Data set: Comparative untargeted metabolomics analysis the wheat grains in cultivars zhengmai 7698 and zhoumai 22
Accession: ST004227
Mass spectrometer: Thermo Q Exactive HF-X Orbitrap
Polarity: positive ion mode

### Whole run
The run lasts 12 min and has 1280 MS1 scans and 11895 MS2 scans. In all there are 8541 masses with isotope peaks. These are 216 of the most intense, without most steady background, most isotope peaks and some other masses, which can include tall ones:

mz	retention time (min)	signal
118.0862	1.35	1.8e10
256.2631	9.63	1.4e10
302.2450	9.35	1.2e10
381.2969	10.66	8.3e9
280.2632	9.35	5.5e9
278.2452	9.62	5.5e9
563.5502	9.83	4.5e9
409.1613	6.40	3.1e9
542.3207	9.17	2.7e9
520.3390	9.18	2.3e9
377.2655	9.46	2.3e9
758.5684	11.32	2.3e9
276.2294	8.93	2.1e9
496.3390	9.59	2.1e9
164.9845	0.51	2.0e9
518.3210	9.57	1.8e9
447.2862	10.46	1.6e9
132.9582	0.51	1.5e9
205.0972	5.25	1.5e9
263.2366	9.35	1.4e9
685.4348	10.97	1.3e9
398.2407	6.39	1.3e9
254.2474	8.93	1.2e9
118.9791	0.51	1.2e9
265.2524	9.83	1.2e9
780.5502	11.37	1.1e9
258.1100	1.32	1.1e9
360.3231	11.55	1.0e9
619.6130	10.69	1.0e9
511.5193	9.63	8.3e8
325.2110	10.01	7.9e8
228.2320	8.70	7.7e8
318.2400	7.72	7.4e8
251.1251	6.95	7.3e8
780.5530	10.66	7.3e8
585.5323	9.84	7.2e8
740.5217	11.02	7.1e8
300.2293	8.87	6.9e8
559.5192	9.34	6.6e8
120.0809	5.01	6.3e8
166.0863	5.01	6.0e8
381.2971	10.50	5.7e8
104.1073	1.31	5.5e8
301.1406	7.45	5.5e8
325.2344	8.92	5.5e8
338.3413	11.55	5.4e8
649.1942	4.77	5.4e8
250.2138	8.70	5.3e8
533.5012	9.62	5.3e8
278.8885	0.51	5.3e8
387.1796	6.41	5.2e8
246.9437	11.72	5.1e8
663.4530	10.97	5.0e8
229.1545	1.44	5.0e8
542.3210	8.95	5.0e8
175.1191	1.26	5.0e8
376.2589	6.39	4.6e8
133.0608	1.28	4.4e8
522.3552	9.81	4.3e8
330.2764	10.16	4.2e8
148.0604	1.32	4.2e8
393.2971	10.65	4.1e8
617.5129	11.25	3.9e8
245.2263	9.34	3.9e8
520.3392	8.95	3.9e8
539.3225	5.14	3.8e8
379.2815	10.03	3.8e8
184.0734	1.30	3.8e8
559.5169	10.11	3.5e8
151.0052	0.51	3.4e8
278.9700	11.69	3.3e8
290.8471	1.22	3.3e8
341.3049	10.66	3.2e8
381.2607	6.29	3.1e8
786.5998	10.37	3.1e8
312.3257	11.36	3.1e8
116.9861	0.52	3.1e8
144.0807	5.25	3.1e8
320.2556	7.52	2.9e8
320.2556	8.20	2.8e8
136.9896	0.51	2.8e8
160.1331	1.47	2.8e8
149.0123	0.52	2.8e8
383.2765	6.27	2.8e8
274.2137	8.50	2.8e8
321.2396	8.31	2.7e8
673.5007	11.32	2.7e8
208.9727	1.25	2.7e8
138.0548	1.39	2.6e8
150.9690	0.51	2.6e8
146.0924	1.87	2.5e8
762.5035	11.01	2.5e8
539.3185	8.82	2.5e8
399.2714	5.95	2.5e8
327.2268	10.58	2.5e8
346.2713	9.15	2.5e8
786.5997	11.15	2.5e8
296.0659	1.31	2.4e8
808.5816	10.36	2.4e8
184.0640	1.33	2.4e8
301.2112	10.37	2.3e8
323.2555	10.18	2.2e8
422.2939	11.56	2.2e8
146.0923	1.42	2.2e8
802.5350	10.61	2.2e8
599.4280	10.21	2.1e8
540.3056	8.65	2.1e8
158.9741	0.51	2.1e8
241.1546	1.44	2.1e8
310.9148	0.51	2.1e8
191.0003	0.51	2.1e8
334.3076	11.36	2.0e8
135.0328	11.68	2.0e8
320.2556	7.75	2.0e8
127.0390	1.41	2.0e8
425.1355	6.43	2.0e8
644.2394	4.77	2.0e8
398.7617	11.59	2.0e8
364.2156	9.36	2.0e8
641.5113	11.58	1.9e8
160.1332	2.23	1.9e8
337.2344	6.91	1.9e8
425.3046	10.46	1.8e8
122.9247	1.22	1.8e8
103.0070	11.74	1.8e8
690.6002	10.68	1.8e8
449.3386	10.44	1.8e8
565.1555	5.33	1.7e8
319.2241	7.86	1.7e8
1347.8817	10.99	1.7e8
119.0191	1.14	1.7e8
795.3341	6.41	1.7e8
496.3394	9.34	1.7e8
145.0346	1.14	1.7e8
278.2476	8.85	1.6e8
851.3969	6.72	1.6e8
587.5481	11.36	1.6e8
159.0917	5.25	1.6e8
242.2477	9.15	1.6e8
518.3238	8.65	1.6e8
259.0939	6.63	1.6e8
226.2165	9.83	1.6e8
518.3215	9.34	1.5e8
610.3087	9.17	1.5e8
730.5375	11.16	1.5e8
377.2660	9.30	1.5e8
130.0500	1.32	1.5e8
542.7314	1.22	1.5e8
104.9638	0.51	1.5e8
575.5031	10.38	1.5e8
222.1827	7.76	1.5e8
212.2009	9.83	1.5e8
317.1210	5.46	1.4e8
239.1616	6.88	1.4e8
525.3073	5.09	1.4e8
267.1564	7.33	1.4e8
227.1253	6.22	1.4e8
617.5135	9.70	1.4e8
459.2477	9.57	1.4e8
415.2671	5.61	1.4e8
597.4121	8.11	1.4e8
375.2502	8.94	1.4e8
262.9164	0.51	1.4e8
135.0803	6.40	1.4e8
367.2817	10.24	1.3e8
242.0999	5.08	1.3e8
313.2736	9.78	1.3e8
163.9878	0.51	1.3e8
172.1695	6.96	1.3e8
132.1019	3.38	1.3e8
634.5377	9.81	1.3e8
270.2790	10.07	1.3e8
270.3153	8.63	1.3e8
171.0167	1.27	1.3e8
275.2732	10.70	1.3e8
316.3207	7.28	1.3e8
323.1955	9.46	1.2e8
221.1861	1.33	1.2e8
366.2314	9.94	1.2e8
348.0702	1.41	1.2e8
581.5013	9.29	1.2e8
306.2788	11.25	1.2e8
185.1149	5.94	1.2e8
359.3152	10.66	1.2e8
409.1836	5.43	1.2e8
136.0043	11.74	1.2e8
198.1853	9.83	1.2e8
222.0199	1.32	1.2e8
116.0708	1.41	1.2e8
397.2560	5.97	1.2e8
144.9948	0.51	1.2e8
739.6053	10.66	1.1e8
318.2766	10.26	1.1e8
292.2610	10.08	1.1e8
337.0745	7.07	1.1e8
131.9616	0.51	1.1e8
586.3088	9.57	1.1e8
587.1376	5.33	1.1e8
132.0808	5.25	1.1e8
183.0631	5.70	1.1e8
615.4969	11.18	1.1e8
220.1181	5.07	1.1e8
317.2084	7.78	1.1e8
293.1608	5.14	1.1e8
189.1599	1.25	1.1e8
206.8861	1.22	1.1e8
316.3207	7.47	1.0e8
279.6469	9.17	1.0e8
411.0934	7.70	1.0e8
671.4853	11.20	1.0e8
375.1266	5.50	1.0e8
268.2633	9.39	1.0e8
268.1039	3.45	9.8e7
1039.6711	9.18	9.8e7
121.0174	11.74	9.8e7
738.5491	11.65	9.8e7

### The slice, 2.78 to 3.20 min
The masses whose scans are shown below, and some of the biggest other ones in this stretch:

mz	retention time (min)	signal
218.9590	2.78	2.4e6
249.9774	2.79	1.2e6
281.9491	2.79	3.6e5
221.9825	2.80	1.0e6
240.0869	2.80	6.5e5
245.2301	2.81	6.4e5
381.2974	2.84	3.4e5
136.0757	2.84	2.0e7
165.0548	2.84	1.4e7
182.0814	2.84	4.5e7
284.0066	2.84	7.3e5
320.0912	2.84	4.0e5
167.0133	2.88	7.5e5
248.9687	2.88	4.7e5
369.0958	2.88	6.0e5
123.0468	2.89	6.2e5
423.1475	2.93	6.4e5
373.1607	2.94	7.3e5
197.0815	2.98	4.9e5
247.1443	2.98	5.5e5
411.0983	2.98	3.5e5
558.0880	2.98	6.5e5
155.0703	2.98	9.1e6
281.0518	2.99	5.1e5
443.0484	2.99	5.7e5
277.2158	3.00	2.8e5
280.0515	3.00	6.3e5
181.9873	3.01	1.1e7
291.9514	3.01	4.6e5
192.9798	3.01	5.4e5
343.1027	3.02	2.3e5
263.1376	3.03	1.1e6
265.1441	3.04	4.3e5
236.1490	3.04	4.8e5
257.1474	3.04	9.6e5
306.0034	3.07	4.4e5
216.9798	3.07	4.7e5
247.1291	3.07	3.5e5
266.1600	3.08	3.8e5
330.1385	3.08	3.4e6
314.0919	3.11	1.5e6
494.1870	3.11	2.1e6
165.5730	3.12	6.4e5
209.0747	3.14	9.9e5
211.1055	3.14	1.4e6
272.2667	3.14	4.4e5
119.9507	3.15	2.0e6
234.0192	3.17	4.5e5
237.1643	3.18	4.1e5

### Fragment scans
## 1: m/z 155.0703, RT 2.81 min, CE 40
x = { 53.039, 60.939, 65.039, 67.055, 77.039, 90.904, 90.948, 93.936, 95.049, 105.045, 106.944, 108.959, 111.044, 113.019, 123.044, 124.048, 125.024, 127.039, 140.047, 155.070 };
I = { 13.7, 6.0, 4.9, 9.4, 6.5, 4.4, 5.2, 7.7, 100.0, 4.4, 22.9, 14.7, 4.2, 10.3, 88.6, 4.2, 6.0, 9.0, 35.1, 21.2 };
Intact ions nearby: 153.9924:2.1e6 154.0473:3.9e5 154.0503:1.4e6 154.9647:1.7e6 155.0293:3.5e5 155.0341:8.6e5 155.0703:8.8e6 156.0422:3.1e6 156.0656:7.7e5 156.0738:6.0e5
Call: The ion is C8H11O3+. May be an in-source fragment. Estimated probability 1.00.
Assigned peaks:
  m/z 53.039 C4H5+
  m/z 65.039 C5H5+ (loss of C3H6O3)
  m/z 67.055 C5H7+ (loss of C3H4O3)
  m/z 77.039 C6H5+ (loss of C2H6O3)
  m/z 95.049 C6H7O+ (loss of C2H4O2)
  m/z 111.044 C6H7O2+ (loss of C2H4O)
  m/z 123.044 C7H7O2+ (loss of CH4O)
  m/z 125.024 C6H5O3+ (loss of C2H6)
  m/z 127.039 C6H7O3+ (loss of C2H4)
  m/z 140.047 C7H8O3+•
  m/z 155.070 C8H11O3+ precursor

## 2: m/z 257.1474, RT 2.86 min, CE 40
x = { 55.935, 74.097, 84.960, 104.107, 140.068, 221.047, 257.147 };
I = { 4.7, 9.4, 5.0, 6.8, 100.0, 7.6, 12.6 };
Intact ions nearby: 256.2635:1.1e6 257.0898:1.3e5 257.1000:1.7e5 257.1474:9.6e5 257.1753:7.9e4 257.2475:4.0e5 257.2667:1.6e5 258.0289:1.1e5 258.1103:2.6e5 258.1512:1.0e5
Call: The ion is C10H22N2NaO4+. Estimated probability 0.97.
Assigned peaks:
  m/z 74.097 C4H12N+
  m/z 104.107 C5H14NO+
  m/z 140.068 C5H11NNaO2+
  m/z 257.147 C10H22N2NaO4+ precursor

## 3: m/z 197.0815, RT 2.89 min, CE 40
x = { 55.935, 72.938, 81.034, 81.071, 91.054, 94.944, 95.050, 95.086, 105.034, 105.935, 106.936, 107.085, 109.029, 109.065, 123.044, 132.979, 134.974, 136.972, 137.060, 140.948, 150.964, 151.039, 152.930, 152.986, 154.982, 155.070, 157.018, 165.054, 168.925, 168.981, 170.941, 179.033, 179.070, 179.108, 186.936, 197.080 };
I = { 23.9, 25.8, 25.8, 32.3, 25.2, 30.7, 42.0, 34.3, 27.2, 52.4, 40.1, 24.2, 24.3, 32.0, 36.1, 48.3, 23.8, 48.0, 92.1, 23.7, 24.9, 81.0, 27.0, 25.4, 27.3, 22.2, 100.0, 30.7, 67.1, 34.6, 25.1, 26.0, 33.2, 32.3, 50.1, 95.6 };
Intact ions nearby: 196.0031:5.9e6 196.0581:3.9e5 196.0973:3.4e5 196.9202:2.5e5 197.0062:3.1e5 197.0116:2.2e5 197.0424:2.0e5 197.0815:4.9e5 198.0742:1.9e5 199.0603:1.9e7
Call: Neutral losses: H2O to 179.070, C2H6O to 151.039, C2H4O2 to 137.060. Fragments with one fitting formula: 109.029 C6H5O2+, 107.085 C8H11+, 95.086 C7H11+, 95.050 C6H7O+, 91.054 C7H7+, 81.071 C6H9+, 81.034 C5H5O+. Often a marker: 91.054 (benzyl or tropylium); isomers are possible. Formula: undetermined. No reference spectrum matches. The spectrum may be mixed.

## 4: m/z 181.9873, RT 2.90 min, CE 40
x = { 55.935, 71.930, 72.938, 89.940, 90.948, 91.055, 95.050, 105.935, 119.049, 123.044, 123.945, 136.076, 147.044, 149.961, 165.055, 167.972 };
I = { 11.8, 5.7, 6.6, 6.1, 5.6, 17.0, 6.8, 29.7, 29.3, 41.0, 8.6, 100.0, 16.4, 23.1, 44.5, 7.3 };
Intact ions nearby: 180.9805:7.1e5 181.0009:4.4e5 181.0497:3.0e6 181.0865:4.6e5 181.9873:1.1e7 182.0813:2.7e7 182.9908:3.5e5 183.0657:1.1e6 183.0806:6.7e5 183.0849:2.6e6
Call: Likely inorganic or metal-containing ion. Estimated probability 0.80. The spectrum may be mixed.

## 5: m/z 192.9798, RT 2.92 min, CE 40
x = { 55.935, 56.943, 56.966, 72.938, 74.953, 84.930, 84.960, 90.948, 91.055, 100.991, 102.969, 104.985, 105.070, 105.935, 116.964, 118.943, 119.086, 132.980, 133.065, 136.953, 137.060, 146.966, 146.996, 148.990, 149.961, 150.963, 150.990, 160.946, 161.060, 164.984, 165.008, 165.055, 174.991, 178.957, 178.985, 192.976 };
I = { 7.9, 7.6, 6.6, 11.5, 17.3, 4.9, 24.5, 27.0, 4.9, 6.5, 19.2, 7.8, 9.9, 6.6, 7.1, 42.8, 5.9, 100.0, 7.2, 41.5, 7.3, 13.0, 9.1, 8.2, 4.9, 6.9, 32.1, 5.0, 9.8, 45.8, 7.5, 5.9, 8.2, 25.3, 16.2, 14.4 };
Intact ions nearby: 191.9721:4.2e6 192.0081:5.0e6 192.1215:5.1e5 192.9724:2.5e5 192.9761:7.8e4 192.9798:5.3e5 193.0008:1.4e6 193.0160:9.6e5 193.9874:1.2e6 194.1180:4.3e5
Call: Likely inorganic or metal-containing ion. Estimated probability 0.80. The spectrum may be mixed.

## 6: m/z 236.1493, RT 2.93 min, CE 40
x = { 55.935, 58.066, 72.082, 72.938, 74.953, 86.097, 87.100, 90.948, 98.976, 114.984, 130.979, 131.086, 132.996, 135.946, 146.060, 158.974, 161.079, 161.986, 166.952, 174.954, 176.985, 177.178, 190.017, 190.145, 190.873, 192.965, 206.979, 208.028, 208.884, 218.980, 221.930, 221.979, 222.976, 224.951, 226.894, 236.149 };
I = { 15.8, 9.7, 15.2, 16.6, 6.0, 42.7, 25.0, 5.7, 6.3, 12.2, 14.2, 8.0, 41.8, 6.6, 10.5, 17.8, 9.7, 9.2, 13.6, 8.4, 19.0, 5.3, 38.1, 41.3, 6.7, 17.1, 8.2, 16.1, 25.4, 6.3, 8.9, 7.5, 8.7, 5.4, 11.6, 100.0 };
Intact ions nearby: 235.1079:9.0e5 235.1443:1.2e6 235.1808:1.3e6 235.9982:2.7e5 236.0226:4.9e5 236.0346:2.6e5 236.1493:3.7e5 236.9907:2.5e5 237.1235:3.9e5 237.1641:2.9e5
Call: Neutral losses: CH2O2 to 190.145. Fragments with one fitting formula: 131.086 C10H11+, 86.097 C5H12N+, 72.082 C4H10N+, 58.066 C3H8N+. Often a marker: 86.097 (leucine or isoleucine immonium); isomers are possible. Formula: undetermined. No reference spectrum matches. The spectrum may be mixed.

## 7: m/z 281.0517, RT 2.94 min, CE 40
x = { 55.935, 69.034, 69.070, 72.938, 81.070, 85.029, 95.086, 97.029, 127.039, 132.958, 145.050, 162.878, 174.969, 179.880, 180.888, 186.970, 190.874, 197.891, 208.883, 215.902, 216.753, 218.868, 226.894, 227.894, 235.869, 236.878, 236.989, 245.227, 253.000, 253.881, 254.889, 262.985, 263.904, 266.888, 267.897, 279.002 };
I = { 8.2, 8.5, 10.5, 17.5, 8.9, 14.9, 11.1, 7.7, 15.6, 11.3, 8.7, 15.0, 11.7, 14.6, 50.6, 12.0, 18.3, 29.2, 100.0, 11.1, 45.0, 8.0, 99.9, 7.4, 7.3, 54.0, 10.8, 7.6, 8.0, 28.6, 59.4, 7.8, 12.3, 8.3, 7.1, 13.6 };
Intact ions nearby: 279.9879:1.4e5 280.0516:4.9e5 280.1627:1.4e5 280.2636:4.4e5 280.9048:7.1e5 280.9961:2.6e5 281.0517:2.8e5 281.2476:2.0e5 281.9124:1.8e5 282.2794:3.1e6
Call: Likely inorganic or metal-containing ion. Estimated probability 0.80. The spectrum may be mixed.

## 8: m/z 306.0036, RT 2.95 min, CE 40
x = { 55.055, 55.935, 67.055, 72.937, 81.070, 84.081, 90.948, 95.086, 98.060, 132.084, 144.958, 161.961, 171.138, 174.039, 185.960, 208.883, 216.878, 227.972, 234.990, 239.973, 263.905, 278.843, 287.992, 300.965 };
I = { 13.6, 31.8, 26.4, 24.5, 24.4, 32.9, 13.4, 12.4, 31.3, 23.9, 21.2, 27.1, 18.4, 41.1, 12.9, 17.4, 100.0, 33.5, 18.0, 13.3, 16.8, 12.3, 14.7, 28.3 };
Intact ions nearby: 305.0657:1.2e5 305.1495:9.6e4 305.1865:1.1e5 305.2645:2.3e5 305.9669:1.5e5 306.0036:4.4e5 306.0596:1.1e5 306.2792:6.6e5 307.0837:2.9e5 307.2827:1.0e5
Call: Probably not a sample metabolite as such: iron adduct ion, FeC9H14O8+. Estimated probability 0.60. The spectrum may be mixed.

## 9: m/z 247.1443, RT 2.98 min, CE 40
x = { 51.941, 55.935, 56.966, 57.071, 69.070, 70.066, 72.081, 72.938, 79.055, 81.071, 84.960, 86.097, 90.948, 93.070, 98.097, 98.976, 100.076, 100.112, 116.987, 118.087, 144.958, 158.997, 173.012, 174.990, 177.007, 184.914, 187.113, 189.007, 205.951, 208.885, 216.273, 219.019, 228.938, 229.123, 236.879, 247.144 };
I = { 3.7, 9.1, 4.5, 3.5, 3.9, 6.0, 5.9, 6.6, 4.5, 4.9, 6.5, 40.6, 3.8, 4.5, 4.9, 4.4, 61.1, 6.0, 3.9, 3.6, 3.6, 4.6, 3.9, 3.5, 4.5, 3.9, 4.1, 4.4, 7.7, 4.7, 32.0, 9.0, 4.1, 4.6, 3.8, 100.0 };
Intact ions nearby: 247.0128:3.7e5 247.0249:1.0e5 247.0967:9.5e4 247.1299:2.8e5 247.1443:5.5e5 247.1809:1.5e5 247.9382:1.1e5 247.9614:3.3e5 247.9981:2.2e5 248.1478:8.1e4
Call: Fragments with one fitting formula: 118.087 C5H12NO2+, 100.112 C6H14N+, 100.076 C5H10NO+, 98.097 C6H12N+, 93.070 C7H9+, 86.097 C5H12N+, 81.071 C6H9+, 79.055 C6H7+, 72.081 C4H10N+, 70.066 C4H8N+, 69.070 C5H9+. Often a marker: 86.097 (leucine or isoleucine immonium); isomers are possible. Formula: undetermined. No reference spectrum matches. The spectrum may be mixed.

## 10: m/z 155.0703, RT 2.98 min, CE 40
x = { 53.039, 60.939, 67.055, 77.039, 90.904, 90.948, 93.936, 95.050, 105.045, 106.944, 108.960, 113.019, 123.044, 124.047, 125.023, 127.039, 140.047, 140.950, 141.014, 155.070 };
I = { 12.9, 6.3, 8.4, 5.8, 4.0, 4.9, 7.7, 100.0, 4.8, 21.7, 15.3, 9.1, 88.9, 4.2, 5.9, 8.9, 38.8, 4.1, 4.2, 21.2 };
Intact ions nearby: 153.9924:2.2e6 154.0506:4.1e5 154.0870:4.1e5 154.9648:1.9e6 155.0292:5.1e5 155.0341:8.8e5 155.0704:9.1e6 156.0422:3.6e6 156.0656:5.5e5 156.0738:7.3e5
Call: The ion is C8H11O3+. May be an in-source fragment. Estimated probability 1.00.
Assigned peaks:
  m/z 53.039 C4H5+
  m/z 67.055 C5H7+ (loss of C3H4O3)
  m/z 77.039 C6H5+ (loss of C2H6O3)
  m/z 95.050 C6H7O+ (loss of C2H4O2)
  m/z 123.044 C7H7O2+ (loss of CH4O)
  m/z 125.023 C6H5O3+ (loss of C2H6)
  m/z 127.039 C6H7O3+ (loss of C2H4)
  m/z 140.047 C7H8O3+•
  m/z 155.070 C8H11O3+ precursor

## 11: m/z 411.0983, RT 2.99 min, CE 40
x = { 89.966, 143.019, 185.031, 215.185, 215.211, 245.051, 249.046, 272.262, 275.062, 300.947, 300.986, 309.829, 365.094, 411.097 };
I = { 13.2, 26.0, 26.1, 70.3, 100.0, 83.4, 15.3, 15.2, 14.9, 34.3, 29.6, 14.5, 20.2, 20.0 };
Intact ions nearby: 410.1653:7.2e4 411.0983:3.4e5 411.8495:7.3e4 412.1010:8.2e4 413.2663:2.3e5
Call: Neutral losses: CH2O2 to 365.094, C6H10O5 to 249.046. Formula: undetermined. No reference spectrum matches.

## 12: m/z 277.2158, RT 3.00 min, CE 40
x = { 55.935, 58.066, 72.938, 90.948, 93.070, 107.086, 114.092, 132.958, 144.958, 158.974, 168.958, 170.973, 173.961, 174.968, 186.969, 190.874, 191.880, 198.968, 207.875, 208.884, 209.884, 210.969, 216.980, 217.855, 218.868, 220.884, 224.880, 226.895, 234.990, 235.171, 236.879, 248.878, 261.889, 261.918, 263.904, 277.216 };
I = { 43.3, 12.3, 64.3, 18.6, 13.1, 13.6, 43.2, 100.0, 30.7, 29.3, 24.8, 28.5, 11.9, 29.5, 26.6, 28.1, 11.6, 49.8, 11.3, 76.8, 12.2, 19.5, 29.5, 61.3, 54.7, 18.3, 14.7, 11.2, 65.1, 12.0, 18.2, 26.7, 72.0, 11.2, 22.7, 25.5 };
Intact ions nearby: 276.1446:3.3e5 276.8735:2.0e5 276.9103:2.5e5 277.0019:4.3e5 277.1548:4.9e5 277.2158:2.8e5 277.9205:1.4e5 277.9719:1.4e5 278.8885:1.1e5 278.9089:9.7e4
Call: Likely inorganic or metal-containing ion. A better scan would help confirm this. Estimated probability 0.78. The spectrum may be mixed.

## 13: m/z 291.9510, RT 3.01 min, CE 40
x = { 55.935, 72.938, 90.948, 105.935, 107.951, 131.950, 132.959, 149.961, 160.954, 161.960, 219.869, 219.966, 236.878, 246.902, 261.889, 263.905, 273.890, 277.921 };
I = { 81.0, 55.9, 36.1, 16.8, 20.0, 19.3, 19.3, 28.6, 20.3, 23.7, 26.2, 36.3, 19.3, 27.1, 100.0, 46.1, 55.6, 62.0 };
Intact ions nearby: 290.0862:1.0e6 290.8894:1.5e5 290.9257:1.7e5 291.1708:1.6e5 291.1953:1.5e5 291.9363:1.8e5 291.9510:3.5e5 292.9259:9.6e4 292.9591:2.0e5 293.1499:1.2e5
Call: Likely inorganic or metal-containing ion. Estimated probability 0.80.

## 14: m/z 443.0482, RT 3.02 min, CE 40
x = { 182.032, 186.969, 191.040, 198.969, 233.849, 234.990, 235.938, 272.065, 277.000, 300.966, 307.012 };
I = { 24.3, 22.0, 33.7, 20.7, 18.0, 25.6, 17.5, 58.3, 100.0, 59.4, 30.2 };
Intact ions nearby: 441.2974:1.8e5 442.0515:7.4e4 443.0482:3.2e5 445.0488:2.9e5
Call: Formula: undetermined. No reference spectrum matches.

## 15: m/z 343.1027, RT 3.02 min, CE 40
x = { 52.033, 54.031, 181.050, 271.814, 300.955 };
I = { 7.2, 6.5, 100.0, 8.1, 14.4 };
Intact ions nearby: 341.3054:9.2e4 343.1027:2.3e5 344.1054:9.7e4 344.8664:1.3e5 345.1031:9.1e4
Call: Neutral losses: C6H10O5 to 181.050. Formula: undetermined. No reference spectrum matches.

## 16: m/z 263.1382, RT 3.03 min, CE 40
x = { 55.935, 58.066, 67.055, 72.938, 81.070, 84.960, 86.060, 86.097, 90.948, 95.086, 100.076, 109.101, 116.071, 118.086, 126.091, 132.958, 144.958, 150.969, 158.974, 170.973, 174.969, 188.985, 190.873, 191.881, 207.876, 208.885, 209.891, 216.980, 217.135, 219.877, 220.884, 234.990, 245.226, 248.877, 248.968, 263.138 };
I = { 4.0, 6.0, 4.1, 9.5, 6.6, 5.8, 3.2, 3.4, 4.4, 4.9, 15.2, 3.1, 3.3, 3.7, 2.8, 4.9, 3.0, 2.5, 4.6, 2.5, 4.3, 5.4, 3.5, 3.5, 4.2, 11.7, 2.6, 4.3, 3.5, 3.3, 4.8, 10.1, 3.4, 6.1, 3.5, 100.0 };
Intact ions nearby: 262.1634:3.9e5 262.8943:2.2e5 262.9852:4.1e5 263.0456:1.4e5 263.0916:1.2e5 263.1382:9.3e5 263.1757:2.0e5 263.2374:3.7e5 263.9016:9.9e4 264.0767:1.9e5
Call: Ion formula probably C12H20N2NaO3+. This ion alone may not settle the call. The spectrum may be mixed.

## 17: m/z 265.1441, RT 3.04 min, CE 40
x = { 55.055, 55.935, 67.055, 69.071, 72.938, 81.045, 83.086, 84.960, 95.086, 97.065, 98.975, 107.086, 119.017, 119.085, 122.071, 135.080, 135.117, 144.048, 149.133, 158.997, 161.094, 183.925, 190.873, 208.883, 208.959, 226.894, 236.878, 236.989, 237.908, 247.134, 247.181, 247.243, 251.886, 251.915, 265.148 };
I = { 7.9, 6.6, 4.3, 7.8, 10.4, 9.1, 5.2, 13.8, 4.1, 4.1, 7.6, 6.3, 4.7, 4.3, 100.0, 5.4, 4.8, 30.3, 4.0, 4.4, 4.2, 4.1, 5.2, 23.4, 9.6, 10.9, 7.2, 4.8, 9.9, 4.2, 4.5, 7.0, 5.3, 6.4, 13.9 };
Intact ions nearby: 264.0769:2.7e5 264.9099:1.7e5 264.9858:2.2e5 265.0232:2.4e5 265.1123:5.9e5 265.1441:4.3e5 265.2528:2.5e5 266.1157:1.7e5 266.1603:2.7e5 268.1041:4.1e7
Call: Fragments with one fitting formula: 122.071 C6H8N3+, 107.086 C8H11+, 83.086 C6H11+, 81.045 C4H5N2+, 69.071 C5H9+, 55.055 C4H7+. Formula: undetermined. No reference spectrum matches. The spectrum may be mixed.

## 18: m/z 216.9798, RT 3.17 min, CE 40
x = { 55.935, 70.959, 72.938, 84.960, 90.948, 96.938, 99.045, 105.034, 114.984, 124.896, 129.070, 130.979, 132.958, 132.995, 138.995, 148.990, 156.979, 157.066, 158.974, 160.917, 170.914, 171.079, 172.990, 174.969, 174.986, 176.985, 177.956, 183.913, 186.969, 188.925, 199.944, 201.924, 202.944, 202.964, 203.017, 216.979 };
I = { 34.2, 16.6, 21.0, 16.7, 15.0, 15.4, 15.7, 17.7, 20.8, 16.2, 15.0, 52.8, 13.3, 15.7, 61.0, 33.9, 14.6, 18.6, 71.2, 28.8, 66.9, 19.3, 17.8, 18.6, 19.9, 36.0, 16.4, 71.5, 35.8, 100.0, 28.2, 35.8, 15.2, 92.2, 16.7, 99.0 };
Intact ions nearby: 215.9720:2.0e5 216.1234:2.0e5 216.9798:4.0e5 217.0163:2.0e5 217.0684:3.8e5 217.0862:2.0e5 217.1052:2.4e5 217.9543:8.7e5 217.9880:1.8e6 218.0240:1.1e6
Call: Likely inorganic or metal-containing ion. Estimated probability 0.80. The spectrum may be mixed.

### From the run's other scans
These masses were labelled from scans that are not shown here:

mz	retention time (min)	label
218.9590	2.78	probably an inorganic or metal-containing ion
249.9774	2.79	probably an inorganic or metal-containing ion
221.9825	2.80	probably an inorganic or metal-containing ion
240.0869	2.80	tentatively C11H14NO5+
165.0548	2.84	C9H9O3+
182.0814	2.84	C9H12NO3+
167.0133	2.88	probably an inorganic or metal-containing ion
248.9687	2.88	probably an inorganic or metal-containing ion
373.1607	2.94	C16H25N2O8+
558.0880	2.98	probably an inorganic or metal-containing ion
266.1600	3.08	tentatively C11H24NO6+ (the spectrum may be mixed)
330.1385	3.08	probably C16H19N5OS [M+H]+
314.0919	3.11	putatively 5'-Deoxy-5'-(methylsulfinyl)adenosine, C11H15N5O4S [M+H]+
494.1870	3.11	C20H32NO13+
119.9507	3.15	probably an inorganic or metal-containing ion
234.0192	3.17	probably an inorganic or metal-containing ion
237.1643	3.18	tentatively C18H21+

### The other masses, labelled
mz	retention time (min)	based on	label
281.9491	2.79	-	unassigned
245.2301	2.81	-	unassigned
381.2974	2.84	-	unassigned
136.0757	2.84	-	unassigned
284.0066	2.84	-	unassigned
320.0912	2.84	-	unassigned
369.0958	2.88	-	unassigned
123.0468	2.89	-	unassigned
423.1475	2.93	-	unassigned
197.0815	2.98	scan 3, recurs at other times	unassigned (perhaps background, or a peak's tail)
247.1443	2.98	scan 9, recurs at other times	unassigned (perhaps background, or a peak's tail)
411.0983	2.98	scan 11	unassigned
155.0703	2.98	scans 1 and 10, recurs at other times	C8H11O3+ (perhaps background, or a peak's tail)
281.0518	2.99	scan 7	probably an inorganic or metal-containing ion
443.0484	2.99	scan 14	unassigned
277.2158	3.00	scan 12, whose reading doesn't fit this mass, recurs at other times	unassigned (perhaps background, or a peak's tail)
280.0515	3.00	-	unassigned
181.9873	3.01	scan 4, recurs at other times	probably an inorganic or metal-containing ion (perhaps background, or a peak's tail)
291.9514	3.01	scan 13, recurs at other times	probably an inorganic or metal-containing ion (perhaps background, or a peak's tail)
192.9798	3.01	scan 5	probably an inorganic or metal-containing ion
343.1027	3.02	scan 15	unassigned
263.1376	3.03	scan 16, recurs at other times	tentatively C12H20N2NaO3+ (the spectrum may be mixed) (perhaps background, or a peak's tail)
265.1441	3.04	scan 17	unassigned
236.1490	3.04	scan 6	unassigned
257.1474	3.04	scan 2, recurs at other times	C10H22N2NaO4+ (perhaps background, or a peak's tail)
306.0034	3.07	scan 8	probably an iron adduct ion
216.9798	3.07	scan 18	probably an inorganic or metal-containing ion
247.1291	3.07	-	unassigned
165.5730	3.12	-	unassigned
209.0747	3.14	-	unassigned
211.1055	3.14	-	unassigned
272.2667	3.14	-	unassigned